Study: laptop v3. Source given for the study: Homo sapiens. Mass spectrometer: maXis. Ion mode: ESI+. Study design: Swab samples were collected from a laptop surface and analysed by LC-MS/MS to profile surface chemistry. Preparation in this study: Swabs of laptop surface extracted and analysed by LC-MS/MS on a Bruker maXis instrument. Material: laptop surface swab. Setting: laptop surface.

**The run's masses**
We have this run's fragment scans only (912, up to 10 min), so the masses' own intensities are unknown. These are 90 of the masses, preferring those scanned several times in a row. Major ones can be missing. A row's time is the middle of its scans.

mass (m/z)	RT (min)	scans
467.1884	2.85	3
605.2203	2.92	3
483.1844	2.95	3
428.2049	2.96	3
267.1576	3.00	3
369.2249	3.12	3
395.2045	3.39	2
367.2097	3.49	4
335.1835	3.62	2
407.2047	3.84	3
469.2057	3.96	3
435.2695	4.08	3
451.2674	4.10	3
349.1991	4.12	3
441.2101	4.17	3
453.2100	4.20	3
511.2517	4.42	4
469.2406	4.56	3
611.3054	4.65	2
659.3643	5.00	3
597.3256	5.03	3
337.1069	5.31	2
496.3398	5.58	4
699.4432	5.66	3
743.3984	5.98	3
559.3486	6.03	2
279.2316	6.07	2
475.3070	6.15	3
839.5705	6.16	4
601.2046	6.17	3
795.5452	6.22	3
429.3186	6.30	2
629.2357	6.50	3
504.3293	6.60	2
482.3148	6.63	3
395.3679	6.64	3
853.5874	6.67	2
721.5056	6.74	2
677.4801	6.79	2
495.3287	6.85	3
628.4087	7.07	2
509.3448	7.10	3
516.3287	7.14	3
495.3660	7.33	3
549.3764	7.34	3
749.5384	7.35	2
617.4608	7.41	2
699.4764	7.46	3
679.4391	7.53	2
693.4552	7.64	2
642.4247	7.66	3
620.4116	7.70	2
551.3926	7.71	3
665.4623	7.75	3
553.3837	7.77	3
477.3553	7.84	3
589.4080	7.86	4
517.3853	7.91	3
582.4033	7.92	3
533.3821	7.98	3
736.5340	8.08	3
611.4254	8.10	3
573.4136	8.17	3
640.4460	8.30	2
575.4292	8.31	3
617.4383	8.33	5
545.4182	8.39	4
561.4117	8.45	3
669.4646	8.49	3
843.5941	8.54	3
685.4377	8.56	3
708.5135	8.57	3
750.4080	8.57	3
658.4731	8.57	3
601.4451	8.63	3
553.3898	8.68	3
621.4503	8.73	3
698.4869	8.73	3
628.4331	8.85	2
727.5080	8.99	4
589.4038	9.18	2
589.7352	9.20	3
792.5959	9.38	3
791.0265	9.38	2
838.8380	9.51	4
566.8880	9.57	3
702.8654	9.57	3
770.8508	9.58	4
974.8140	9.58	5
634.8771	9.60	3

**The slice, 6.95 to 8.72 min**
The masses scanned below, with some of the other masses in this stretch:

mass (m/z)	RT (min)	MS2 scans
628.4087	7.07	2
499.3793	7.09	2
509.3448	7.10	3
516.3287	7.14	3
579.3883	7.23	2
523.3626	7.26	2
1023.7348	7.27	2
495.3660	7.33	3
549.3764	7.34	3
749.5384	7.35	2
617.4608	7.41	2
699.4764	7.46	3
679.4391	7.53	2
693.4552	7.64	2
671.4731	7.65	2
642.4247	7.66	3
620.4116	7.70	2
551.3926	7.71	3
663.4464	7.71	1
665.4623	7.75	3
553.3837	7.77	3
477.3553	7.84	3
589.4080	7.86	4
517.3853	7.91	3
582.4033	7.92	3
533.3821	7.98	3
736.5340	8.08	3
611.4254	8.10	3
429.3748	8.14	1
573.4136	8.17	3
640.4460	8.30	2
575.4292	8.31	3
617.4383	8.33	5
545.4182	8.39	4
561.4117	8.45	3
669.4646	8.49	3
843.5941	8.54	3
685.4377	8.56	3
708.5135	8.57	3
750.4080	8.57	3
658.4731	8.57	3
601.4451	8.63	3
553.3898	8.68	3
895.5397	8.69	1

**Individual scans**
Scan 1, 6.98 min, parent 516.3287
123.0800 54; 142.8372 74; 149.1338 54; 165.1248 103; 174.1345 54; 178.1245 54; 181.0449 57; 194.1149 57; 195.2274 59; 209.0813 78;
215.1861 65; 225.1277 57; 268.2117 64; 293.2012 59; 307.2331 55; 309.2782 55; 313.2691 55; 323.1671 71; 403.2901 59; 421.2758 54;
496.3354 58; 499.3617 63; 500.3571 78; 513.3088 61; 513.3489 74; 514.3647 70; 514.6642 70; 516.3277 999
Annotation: Ion formula probably C28H47NNaO6+. This scan alone may not settle the call.

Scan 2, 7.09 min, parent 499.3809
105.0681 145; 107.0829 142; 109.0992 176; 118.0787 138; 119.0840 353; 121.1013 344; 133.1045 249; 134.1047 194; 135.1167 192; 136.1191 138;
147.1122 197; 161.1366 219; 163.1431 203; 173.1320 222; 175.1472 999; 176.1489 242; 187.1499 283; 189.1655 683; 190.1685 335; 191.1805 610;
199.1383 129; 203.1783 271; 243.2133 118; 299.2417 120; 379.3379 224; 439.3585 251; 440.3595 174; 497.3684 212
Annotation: Ion formula probably C32H51O4+.

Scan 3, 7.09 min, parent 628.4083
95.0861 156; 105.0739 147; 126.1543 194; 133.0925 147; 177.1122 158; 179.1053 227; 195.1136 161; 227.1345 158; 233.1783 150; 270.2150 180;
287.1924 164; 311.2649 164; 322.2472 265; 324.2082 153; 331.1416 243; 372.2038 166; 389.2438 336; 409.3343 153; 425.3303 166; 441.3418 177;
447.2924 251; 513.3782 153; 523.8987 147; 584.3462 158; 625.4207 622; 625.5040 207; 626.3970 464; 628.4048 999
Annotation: Losses from the precursor: C8H13NO5 to 425.3303. Small ions: 95.0861 C7H11+.

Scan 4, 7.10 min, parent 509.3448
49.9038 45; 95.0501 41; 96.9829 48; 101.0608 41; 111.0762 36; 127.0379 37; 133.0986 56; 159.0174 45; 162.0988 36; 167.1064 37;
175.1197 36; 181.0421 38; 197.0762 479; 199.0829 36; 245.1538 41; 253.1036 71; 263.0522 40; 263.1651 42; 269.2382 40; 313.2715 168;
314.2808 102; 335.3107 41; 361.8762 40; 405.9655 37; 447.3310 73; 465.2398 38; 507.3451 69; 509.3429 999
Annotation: Small ions: 95.0501 C6H7O+.

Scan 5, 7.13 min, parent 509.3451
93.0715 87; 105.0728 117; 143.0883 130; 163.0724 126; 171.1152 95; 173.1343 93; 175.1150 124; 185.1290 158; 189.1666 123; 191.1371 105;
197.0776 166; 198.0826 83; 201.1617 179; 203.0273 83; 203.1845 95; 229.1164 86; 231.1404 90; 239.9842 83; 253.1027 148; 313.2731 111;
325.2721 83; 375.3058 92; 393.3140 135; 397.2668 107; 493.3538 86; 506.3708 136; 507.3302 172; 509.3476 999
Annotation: Ion formula probably C27H50NaO7+.

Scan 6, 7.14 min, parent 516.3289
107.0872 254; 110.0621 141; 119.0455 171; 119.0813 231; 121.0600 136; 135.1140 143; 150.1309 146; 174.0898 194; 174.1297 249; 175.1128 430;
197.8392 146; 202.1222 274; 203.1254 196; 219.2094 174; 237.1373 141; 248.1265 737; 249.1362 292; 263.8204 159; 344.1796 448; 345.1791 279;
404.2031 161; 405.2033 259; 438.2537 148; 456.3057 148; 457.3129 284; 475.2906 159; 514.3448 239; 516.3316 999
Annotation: Ion formula probably C28H47NNaO6+. This scan alone may not settle the call.

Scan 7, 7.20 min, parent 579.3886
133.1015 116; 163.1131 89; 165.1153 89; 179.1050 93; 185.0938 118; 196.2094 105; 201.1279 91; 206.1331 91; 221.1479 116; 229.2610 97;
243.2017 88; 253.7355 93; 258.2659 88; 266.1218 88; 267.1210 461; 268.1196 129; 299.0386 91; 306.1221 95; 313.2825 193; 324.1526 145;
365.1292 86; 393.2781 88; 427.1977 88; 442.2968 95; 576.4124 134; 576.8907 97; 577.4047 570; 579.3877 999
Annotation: Small ions: 133.1015 C10H13+.

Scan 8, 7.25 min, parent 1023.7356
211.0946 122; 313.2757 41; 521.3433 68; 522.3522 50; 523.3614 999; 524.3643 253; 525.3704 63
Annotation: Ion formula probably C56H104NaO14+. Much of the strong signal is not assigned to this ion.

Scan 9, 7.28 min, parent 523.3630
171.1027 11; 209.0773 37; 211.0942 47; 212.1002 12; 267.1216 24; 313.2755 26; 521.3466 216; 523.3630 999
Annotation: Ion formula probably C28H52NaO7+.

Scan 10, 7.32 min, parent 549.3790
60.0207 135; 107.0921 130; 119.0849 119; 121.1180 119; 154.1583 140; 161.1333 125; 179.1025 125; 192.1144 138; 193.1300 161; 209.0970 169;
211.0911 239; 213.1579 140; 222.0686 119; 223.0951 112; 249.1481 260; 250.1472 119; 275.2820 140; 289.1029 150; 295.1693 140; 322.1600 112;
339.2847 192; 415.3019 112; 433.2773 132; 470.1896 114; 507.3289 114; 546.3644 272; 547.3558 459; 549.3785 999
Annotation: Small ions: 161.1333 C12H17+, 154.1583 C10H20N+, 119.0849 C9H11+.

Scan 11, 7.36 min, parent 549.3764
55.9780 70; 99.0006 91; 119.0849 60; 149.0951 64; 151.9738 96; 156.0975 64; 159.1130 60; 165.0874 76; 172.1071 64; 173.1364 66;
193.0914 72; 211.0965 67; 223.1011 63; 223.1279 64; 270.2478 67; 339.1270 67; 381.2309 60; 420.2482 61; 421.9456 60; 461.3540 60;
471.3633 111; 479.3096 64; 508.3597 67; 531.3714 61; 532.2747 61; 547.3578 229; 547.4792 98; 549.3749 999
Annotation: Small ions: 119.0849 C9H11+.

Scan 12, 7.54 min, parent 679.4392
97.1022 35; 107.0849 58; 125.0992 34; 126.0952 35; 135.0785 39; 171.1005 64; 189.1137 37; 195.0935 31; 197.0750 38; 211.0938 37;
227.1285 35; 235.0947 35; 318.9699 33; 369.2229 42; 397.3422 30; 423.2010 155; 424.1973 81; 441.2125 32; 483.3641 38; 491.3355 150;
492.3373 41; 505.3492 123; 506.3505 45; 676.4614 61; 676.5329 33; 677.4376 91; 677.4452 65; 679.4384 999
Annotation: Small ions: 107.0849 C8H11+.

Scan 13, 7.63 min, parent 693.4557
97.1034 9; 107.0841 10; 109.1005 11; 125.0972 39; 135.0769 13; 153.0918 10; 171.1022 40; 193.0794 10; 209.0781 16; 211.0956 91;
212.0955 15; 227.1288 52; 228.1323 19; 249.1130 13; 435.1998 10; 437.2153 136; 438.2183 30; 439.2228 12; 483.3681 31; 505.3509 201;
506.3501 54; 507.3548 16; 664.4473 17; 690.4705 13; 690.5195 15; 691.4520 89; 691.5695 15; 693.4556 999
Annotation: Ion formula probably C37H66NaO10+.
Annotated peaks: 109.1005 C8H13+; 153.0918 C9H13O2+; 171.1022 C9H15O3+; 209.0781 C9H14NaO4+; 211.0956 C11H15O4+; 227.1288 C12H19O4+; 249.1130 C14H17O4+; 435.1998 C21H32NaO8+; 437.2153 C21H34NaO8+; 693.4556 C37H66NaO10+ precursor

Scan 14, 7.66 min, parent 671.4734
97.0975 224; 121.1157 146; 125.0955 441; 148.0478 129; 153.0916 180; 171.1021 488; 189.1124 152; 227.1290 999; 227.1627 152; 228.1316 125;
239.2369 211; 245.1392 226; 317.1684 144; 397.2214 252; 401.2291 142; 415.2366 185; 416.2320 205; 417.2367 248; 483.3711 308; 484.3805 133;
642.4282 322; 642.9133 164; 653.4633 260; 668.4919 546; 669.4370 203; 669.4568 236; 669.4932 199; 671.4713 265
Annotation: The ion is C37H67O10+. This scan alone may not settle the call.

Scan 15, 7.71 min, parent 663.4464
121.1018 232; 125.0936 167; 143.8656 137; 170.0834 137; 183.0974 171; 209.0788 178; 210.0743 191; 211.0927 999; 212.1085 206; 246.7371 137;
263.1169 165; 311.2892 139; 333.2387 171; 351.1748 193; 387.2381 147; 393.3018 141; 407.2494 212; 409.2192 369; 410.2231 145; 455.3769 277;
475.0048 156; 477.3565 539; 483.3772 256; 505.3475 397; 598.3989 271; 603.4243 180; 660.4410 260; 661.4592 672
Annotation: Losses from the precursor: C2H4O2 to 603.4243. Small ions: 121.1018 C9H13+.

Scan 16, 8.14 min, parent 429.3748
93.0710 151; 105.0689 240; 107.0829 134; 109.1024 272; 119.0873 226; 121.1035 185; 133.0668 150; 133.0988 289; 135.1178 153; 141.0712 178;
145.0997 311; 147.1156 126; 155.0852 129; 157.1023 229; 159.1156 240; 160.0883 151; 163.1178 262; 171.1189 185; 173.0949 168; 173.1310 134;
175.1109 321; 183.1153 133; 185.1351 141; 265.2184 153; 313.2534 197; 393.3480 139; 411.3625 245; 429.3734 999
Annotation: The ion is C29H49O2+. This scan alone may not settle the call.

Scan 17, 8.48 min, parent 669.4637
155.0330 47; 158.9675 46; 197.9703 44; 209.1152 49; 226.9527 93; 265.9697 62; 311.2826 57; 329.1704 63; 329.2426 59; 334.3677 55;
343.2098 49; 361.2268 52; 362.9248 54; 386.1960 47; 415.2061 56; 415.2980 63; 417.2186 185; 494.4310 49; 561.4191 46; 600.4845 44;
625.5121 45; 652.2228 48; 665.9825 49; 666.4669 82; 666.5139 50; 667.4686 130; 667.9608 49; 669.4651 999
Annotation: No annotation.

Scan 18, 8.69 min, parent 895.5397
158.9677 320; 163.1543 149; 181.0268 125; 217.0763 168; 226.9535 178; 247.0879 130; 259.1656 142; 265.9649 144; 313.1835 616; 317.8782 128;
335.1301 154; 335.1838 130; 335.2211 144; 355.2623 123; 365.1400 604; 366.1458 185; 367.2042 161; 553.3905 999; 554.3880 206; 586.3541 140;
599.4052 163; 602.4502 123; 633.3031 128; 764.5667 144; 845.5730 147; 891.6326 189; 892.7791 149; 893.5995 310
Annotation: Small ions: 163.1543 C6H19N4O+.

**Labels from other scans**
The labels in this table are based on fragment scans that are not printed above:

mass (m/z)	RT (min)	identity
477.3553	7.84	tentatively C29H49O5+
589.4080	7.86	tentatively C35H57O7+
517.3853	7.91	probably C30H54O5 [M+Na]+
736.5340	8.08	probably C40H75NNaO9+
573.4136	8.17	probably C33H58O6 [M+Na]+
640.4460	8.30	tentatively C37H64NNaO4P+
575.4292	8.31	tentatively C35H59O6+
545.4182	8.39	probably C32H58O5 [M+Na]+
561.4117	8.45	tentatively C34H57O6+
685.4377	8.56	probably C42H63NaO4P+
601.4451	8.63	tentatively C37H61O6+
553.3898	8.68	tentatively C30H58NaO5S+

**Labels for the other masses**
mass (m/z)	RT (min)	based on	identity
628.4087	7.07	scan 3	unknown
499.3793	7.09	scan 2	tentatively C32H51O4+
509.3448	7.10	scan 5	tentatively C27H50NaO7+
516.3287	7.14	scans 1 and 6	tentatively C28H47NNaO6+
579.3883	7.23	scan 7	unknown
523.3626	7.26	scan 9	tentatively C28H52NaO7+
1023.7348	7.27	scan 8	tentatively C56H104NaO14+ (the spectrum may be mixed)
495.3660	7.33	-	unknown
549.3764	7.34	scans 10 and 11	unknown
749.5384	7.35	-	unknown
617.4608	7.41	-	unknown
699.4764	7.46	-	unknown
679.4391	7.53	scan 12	unknown
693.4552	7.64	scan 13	tentatively C37H66NaO10+
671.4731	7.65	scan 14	probably C37H67O10+
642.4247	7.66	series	likely a PEG-type polymer or detergent, one of a series with steps of C2H4O
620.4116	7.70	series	likely a PEG-type polymer or detergent, one of a series with steps of C2H4O
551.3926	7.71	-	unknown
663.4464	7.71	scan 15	unknown
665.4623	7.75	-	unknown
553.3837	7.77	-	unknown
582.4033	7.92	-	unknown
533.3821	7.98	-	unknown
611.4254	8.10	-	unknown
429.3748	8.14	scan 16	probably C29H49O2+
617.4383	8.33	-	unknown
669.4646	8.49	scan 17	unknown
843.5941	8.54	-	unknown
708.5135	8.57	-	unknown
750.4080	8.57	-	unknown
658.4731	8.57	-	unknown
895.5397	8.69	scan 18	unknown